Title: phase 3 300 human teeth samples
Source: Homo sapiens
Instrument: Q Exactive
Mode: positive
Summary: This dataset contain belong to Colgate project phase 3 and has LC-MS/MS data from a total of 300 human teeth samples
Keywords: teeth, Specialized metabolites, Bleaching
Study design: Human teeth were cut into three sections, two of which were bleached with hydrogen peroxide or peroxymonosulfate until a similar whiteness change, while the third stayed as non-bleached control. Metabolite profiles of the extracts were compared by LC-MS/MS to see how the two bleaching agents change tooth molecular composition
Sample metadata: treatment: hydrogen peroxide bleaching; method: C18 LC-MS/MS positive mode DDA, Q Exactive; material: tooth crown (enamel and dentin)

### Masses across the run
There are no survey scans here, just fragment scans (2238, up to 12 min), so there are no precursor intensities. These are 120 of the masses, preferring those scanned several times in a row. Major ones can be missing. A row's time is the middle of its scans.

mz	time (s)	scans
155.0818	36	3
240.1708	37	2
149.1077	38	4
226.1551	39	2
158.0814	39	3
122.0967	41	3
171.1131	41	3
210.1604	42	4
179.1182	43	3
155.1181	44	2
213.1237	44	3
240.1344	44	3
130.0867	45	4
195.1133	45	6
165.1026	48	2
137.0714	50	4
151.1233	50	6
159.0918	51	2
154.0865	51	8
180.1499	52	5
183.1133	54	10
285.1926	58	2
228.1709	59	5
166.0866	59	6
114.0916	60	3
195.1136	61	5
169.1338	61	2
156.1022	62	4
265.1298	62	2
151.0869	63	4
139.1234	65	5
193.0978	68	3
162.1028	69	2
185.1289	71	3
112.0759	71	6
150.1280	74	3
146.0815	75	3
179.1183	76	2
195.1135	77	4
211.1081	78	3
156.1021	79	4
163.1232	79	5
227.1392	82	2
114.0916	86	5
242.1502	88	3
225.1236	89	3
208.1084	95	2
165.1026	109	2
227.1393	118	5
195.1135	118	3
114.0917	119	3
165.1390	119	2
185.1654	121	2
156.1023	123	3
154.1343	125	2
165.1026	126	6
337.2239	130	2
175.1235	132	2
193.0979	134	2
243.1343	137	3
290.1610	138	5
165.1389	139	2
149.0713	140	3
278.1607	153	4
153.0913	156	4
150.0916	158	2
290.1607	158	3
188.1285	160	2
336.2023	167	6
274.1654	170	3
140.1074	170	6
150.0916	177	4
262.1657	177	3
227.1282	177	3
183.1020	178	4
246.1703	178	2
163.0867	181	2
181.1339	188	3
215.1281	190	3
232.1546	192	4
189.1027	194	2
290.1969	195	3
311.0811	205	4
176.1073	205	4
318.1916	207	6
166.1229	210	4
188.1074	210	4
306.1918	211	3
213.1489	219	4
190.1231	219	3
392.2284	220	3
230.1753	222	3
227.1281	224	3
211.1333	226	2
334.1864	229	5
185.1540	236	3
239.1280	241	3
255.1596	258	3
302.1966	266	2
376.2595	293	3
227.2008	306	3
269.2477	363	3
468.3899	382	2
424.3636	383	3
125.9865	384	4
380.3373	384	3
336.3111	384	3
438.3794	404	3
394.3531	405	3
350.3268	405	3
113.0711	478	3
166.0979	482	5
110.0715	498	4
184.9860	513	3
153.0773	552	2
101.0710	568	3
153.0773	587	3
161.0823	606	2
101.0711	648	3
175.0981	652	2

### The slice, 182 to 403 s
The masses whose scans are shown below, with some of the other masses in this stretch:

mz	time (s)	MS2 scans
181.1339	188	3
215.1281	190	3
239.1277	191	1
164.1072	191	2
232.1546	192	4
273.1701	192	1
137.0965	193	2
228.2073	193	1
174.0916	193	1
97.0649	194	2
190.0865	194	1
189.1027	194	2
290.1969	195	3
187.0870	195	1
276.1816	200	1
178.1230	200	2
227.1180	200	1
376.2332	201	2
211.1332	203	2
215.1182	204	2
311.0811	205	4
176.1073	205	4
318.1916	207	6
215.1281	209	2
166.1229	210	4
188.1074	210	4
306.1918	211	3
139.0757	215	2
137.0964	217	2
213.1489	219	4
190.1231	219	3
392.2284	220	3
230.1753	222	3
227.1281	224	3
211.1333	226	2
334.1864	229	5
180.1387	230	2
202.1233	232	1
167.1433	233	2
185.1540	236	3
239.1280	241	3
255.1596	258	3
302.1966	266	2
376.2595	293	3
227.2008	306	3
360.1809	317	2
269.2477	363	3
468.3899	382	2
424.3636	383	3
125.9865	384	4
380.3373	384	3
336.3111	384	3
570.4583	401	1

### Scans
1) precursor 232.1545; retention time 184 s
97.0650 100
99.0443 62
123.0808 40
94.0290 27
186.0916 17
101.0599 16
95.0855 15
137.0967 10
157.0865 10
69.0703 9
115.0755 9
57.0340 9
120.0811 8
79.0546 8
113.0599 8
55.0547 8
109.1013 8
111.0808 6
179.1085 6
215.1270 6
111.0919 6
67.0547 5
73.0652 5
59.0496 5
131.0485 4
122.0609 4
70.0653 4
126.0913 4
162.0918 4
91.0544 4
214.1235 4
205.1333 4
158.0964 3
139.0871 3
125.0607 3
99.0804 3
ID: Composition C11H22NO4+; not identified further.
Peaks:
- 157.0865 C8H13O3+
- 137.0967 C9H13O+
- 123.0808 C8H11O+
- 115.0755 C6H11O2+
- 113.0599 C6H9O2+
- 111.0808 C7H11O+
- 109.1013 C8H13+
- 101.0599 C5H9O2+
- 99.0443 C5H7O2+
- 97.0650 C6H9O+
- 95.0855 C7H11+
- 79.0546 C6H7+
- 73.0652 C4H9O+
- 69.0703 C5H9+
- 67.0547 C5H7+
- 59.0496 C3H7O+
- 57.0340 C3H5O+
- 55.0547 C4H7+

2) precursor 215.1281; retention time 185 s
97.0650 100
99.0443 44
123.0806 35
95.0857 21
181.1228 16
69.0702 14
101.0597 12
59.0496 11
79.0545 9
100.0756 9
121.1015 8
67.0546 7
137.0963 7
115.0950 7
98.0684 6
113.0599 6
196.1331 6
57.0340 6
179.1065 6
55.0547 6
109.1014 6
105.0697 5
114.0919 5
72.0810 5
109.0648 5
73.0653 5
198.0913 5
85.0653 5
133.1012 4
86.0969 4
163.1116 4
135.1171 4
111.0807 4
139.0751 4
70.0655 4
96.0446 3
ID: C11H19O4+; most likely C11H18O4 as [M+H]+. No structure assigned.
Peaks:
- 179.1065 C11H15O2+
- 139.0751 C8H11O2+
- 137.0963 C9H13O+
- 135.1171 C10H15+
- 133.1012 C10H13+
- 123.0806 C8H11O+
- 121.1015 C9H13+
- 113.0599 C6H9O2+
- 111.0807 C7H11O+
- 109.1014 C8H13+
- 109.0648 C7H9O+
- 105.0697 C8H9+
- 101.0597 C5H9O2+
- 99.0443 C5H7O2+
- 97.0650 C6H9O+
- 95.0857 C7H11+
- 85.0653 C5H9O+
- 79.0545 C6H7+
- 73.0653 C4H9O+
- 69.0702 C5H9+
- 67.0546 C5H7+
- 59.0496 C3H7O+
- 57.0340 C3H5O+
- 55.0547 C4H7+

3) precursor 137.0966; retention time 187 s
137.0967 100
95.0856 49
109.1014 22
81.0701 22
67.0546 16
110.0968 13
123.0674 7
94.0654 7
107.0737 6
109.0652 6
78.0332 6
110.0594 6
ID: Composition C9H13O+; not identified further.
Peaks:
- 137.0967 C9H13O+ precursor
- 109.1014 C8H13+
- 109.0652 C7H9O+
- 95.0856 C7H11+
- 81.0701 C6H9+
- 67.0546 C5H7+
Ranked candidates for C9H12O [M+H]+:
- 4-Ethyl-2-methylphenol, CCc1ccc(O)c(C)c1, p=0.05
- 2-Ethyl-6-methylphenol, CCc1cccc(C)c1O, p=0.04
- Cc1ccc(C(C)O)cc1, p=0.04
- 2-Ethyl-4-methylphenol, CCc1cc(C)ccc1O, p=0.03
- something else, p=0.84

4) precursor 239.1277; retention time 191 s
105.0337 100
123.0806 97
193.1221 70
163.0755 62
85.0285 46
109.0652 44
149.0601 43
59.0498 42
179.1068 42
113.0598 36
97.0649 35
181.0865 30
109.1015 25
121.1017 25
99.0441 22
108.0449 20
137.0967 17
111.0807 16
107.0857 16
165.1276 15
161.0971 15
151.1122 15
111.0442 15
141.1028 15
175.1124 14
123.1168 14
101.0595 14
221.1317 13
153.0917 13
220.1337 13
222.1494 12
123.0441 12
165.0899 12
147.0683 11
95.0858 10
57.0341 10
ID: Composition C13H19O4+; not identified further. Class: Benzene and substituted derivatives.
Peaks:
- 193.1221 C12H17O2+
- 181.0865 C10H13O3+
- 179.1068 C11H15O2+
- 175.1124 C12H15O+
- 165.1276 C11H17O+
- 163.0755 C10H11O2+
- 161.0971 C11H13O+
- 153.0917 C9H13O2+
- 151.1122 C10H15O+
- 149.0601 C9H9O2+
- 137.0967 C9H13O+
- 123.1168 C9H15+
- 123.0806 C8H11O+
- 123.0441 C7H7O2+
- 121.1017 C9H13+
- 113.0598 C6H9O2+
- 111.0807 C7H11O+
- 111.0442 C6H7O2+
- 109.1015 C8H13+
- 109.0652 C7H9O+
- 107.0857 C8H11+
- 105.0337 C7H5O+
- 101.0595 C5H9O2+
- 99.0441 C5H7O2+
- 97.0649 C6H9O+
- 95.0858 C7H11+
- 85.0285 C4H5O2+
- 59.0498 C3H7O+
- 57.0341 C3H5O+

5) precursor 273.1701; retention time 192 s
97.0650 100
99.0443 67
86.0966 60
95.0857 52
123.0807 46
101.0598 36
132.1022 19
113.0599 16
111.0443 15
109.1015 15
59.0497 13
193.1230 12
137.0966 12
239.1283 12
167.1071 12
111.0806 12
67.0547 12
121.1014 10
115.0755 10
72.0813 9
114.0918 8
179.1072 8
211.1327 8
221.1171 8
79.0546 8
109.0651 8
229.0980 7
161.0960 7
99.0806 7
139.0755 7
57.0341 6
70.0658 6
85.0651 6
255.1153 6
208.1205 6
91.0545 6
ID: By mass alone: 137.0966 C9H13O+, 123.0807 C8H11O+, 121.1014 C9H13+, 115.0755 C6H11O2+, 114.0918 C6H12NO+, 113.0599 C6H9O2+, 111.0806 C7H11O+, 111.0443 C6H7O2+, 109.1015 C8H13+, 109.0651 C7H9O+, 101.0598 C5H9O2+, 99.0806 C6H11O+, 99.0443 C5H7O2+, 97.0650 C6H9O+, 95.0857 C7H11+, 86.0966 C5H12N+, 85.0651 C5H9O+, 79.0546 C6H7+, 72.0813 C4H10N+, 70.0658 C4H8N+, 67.0547 C5H7+, 59.0497 C3H7O+, 57.0341 C3H5O+. Possible markers: 86.0966 (leucine or isoleucine immonium). No confident formula. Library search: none.

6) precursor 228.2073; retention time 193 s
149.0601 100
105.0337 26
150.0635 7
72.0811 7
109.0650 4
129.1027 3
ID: Ion formula probably C12H26N3O+. This scan alone may not settle the call. Some main peaks are unassigned, so the spectrum may be mixed.

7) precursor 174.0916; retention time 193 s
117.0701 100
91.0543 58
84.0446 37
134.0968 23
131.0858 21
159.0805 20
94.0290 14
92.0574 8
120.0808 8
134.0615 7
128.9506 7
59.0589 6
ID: Composition C11H12NO+; not identified further.
Peaks:
- 131.0858 C10H11+
- 120.0808 C8H10N+
- 117.0701 C9H9+
- 94.0290 C5H4NO+
- 91.0543 C7H7+
- 84.0446 C4H6NO+

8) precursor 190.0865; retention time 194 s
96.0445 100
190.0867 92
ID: Composition C11H12NO2+; not identified further.
Peaks:
- 190.0867 C11H12NO2+ precursor
- 96.0445 C5H6NO+

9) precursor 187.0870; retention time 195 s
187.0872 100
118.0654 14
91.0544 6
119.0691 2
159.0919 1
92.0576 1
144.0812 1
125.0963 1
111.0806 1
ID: Ion formula probably C11H11N2O+.
Peaks:
- 187.0872 C11H11N2O+ precursor
- 159.0919 C10H11N2+
- 144.0812 C10H10N+
- 118.0654 C8H8N+
- 91.0544 C7H7+

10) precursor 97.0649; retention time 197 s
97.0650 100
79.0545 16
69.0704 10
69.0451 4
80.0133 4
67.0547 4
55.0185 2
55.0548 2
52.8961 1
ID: Composition C6H9O+; not identified further.
Peaks:
- 97.0650 C6H9O+ precursor
- 79.0545 C6H7+
- 69.0704 C5H9+
- 67.0547 C5H7+
- 55.0548 C4H7+
- 55.0185 C3H3O+

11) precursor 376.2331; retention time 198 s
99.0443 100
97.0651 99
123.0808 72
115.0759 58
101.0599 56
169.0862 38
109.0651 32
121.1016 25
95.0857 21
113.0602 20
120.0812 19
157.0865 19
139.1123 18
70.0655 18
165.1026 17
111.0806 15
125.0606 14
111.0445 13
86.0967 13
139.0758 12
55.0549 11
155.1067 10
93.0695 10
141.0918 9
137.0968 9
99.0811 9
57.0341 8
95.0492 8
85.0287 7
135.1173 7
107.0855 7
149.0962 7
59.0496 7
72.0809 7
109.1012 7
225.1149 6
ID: C18H34NO7+; most likely C18H30O7 as [M+NH4]+. No structure assigned.
Peaks:
- 169.0862 C9H13O3+
- 157.0865 C8H13O3+
- 155.1067 C9H15O2+
- 149.0962 C10H13O+
- 141.0918 C8H13O2+
- 139.1123 C9H15O+
- 139.0758 C8H11O2+
- 137.0968 C9H13O+
- 135.1173 C10H15+
- 125.0606 C7H9O2+
- 123.0808 C8H11O+
- 121.1016 C9H13+
- 115.0759 C6H11O2+
- 113.0602 C6H9O2+
- 111.0806 C7H11O+
- 111.0445 C6H7O2+
- 109.1012 C8H13+
- 109.0651 C7H9O+
- 107.0855 C8H11+
- 101.0599 C5H9O2+
- 99.0811 C6H11O+
- 99.0443 C5H7O2+
- 97.0651 C6H9O+
- 95.0857 C7H11+
- 95.0492 C6H7O+
- 93.0695 C7H9+
- 85.0287 C4H5O2+
- 59.0496 C3H7O+
- 57.0341 C3H5O+
- 55.0549 C4H7+

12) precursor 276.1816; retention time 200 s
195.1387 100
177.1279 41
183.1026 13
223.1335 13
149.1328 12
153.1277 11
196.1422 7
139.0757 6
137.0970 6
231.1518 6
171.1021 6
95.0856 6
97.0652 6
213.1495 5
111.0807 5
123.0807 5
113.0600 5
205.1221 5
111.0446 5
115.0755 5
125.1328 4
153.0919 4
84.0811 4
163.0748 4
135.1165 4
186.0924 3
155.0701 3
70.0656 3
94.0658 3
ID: C13H26NO5+; most likely C13H22O5 as [M+NH4]+. No structure assigned.
Peaks:
- 223.1335 C13H19O3+
- 213.1495 C12H21O3+
- 205.1221 C13H17O2+
- 195.1387 C12H19O2+
- 183.1026 C10H15O3+
- 177.1279 C12H17O+
- 171.1021 C9H15O3+
- 153.1277 C10H17O+
- 149.1328 C11H17+
- 139.0757 C8H11O2+
- 137.0970 C9H13O+
- 125.1328 C9H17+
- 123.0807 C8H11O+
- 115.0755 C6H11O2+
- 113.0600 C6H9O2+
- 111.0807 C7H11O+
- 111.0446 C6H7O2+
- 97.0652 C6H9O+
- 95.0856 C7H11+

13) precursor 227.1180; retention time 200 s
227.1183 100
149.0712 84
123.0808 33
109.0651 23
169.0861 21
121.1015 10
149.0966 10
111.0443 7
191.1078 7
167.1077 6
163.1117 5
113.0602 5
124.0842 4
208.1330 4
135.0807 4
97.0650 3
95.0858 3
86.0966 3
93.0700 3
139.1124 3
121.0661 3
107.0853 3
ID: Composition C14H15N2O+; not identified further.
Peaks:
- 227.1183 C14H15N2O+ precursor
- 149.0966 C10H13O+
- 149.0712 C8H9N2O+
- 135.0807 C9H11O+
- 123.0808 C8H11O+
- 109.0651 C7H9O+
- 97.0650 C6H9O+

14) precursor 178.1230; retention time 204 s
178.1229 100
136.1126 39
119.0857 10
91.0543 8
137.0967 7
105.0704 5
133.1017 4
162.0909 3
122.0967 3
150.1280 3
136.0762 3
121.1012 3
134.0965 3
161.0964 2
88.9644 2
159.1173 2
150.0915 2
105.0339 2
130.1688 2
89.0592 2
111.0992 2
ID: C11H16NO+; most likely C11H15NO as [M+H]+. No structure assigned.
Peaks:
- 178.1229 C11H16NO+ precursor
- 162.0909 C10H12NO+
- 161.0964 C11H13O+
- 150.1280 C10H16N+
- 150.0915 C9H12NO+
- 137.0967 C9H13O+
- 136.1126 C9H14N+
- 136.0762 C8H10NO+
- 134.0965 C9H12N+
- 133.1017 C10H13+
- 122.0967 C8H12N+
- 121.1012 C9H13+
- 119.0857 C9H11+
- 105.0704 C8H9+
- 105.0339 C7H5O+
- 91.0543 C7H7+

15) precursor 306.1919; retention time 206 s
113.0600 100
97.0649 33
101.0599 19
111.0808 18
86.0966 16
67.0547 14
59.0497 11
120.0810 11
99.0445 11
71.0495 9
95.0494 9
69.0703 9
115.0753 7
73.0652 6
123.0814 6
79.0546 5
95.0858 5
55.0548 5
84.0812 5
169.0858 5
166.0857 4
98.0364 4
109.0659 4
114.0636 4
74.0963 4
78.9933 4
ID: C14H28NO6+; most likely C14H24O6 as [M+NH4]+. No structure assigned.
Peaks:
- 166.0857 C9H12NO2+
- 123.0814 C8H11O+
- 115.0753 C6H11O2+
- 113.0600 C6H9O2+
- 111.0808 C7H11O+
- 109.0659 C7H9O+
- 101.0599 C5H9O2+
- 99.0445 C5H7O2+
- 97.0649 C6H9O+
- 95.0858 C7H11+
- 95.0494 C6H7O+
- 79.0546 C6H7+
- 73.0652 C4H9O+
- 71.0495 C4H7O+
- 69.0703 C5H9+
- 67.0547 C5H7+
- 59.0497 C3H7O+
- 55.0548 C4H7+

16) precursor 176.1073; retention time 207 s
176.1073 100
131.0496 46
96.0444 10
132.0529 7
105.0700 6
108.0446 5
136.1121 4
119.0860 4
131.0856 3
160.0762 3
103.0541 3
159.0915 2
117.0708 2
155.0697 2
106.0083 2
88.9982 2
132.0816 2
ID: C11H14NO+; most likely C11H13NO as [M+H]+. No structure assigned.
Peaks:
- 176.1073 C11H14NO+ precursor
- 160.0762 C10H10NO+
- 131.0856 C10H11+
- 131.0496 C9H7O+
- 119.0860 C9H11+
- 117.0708 C9H9+
- 108.0446 C6H6NO+
- 105.0700 C8H9+
- 103.0541 C8H7+
- 96.0444 C5H6NO+

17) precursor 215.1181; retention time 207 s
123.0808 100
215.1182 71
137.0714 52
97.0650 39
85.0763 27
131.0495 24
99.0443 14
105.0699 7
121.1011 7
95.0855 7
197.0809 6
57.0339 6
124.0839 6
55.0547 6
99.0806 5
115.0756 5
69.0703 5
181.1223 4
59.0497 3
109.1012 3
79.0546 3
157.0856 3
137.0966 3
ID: Composition C13H15N2O+; not identified further.
Peaks:
- 215.1182 C13H15N2O+ precursor
- 137.0714 C7H9N2O+
- 131.0495 C9H7O+
- 123.0808 C8H11O+
- 121.1011 C9H13+
- 105.0699 C8H9+
- 99.0806 C6H11O+
- 97.0650 C6H9O+
- 95.0855 C7H11+
- 85.0763 C4H9N2+
- 69.0703 C5H9+
- 57.0339 C3H5O+
- 55.0547 C4H7+

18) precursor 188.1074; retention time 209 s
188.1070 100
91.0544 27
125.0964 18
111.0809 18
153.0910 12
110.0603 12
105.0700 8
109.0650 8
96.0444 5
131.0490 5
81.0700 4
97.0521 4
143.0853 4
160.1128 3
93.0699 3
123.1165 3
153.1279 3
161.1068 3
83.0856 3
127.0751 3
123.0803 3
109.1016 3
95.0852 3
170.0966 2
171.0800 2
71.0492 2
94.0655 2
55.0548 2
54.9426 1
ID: Composition C12H14NO+; not identified further.
Peaks:
- 188.1070 C12H14NO+ precursor
- 171.0800 C12H11O+
- 170.0966 C12H12N+
- 160.1128 C11H14N+
- 143.0853 C11H11+
- 131.0490 C9H7O+
- 123.0803 C8H11O+
- 111.0809 C7H11O+
- 110.0603 C6H8NO+
- 109.0650 C7H9O+
- 105.0700 C8H9+
- 96.0444 C5H6NO+
- 95.0852 C7H11+
- 94.0655 C6H8N+
- 93.0699 C7H9+
- 91.0544 C7H7+
- 83.0856 C6H11+
- 81.0700 C6H9+
- 71.0492 C4H7O+
- 55.0548 C4H7+

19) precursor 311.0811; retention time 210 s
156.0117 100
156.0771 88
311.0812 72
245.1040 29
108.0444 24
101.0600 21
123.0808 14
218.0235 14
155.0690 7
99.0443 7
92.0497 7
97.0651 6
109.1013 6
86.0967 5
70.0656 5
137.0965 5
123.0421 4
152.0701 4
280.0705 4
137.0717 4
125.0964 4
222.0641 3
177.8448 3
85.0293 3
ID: Level 3: C12H14N4O4S | [M+H]+ | Sulfadimethoxine or isomer | COc1cc(NS(=O)(=O)c2ccc(N)cc2)nc(OC)n1 Ambiguous: Sulfadoxine (COc1ncnc(NS(=O)(=O)c2ccc(N)cc2)c1OC) fits too.
Peaks:
- 311.0812 C12H15N4O4S+ precursor
- 245.1040 C12H13N4O2+
- 218.0235 C6H8N3O4S+
- 156.0771 C6H10N3O2+
- 156.0117 C6H6NO2S+
- 108.0444 C6H6NO+
- 92.0497 C6H6N+

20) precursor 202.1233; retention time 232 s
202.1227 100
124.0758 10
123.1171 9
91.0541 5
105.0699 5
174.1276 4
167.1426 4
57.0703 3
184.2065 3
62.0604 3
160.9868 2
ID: Composition C13H16NO+; not identified further.
Peaks:
- 202.1227 C13H16NO+ precursor
- 174.1276 C12H16N+
- 124.0758 C7H10NO+
- 105.0699 C8H9+
- 91.0541 C7H7+
- 62.0604 C2H8NO+
- 57.0703 C4H9+

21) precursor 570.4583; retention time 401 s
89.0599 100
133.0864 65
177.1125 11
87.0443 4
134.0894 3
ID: C29H64NO9+; most likely C29H60O9 as [M+NH4]+. No structure assigned.
Peaks:
- 177.1125 C8H17O4+
- 133.0864 C6H13O3+
- 89.0599 C4H9O2+
- 87.0443 C4H7O2+
Ranked candidates for C29H60O9 [M+NH4]+:
- CCCCCCCCCCCC(C)OCCOCCOCCOCCOCCOCCOCCOCCO, p=0.26
- CCCCCCCCCCCCCOCCOCCOCCOCCOCCOCCOCCOCCO, p=0.14
- CCCCCCCCCCC(CC)OCCOCCOCCOCCOCCOCCOCCOCCO (in silico), p=0.04
- CCCCCCC(CCCCCC)OCCOCCOCCOCCOCCOCCOCCOCCO (in silico), p=0.03
- something else, p=0.53

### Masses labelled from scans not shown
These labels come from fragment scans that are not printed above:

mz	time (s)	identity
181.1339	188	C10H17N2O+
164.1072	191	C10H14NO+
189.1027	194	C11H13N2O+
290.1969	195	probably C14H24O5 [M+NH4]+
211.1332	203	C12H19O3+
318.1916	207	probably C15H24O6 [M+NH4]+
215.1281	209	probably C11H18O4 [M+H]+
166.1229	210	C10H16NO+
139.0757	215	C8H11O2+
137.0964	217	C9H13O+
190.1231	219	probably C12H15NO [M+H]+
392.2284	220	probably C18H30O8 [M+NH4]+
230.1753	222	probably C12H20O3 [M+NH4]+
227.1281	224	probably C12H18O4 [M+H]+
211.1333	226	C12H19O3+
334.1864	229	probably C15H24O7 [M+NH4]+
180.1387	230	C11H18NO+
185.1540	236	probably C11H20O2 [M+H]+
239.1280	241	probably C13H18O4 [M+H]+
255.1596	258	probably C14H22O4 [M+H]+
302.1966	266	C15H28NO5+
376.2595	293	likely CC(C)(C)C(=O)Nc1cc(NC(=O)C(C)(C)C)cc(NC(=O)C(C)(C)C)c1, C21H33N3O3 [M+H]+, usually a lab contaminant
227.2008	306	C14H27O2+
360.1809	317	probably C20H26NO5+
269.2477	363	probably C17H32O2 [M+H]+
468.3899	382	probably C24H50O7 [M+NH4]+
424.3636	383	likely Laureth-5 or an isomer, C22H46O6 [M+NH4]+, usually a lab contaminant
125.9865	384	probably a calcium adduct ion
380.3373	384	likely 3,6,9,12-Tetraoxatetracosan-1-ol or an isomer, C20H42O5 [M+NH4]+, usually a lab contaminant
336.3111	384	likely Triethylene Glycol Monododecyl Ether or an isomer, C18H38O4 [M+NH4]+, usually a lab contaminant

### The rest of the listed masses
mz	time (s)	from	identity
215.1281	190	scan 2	probably C11H18O4 [M+H]+
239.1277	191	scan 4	C13H19O4+
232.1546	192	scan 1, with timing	probably [M+NH4]+ of the molecule that gives 215.1281 (C11H18O4)
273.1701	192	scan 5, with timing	probably [M+H]+ of the molecule that gives 290.1969 (C14H24O5)
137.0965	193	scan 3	C9H13O+
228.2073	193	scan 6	tentatively C12H26N3O+ (the spectrum may be mixed)
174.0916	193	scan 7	C11H12NO+
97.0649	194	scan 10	C6H9O+
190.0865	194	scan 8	C11H12NO2+
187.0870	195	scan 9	tentatively C11H11N2O+
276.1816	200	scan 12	probably C13H22O5 [M+NH4]+
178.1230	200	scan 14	probably C11H15NO [M+H]+
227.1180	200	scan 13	C14H15N2O+
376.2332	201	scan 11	probably C18H30O7 [M+NH4]+
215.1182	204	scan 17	C13H15N2O+
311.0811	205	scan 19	tentatively Sulfadimethoxine or an isomer, C12H14N4O4S [M+H]+, often an added standard
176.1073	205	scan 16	probably C11H13NO [M+H]+
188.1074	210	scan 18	C12H14NO+
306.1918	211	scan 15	probably C14H24O6 [M+NH4]+
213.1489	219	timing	probably [M+H]+ of the molecule that gives 230.1753 (C12H20O3)
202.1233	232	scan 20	C13H16NO+
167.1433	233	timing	probably [M+H-H2O]+ of the molecule that gives 185.1540 (C11H20O2)
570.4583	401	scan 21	probably C29H60O9 [M+NH4]+

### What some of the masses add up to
- At 190 s, 2 masses probably come from one molecule, C11H18O4: 215.1281 [M+H]+ and 232.1546 [M+NH4]+.
- At 195 s, 2 masses probably come from one molecule, C14H24O5: 290.1969 [M+NH4]+ and 273.1701 [M+H]+.
- At 222 s, 2 masses probably come from one molecule, C12H20O3: 230.1753 [M+NH4]+ and 213.1489 [M+H]+.
- At 236 s, 2 masses probably come from one molecule, C11H20O2: 185.1540 [M+H]+ and 167.1433 [M+H-H2O]+.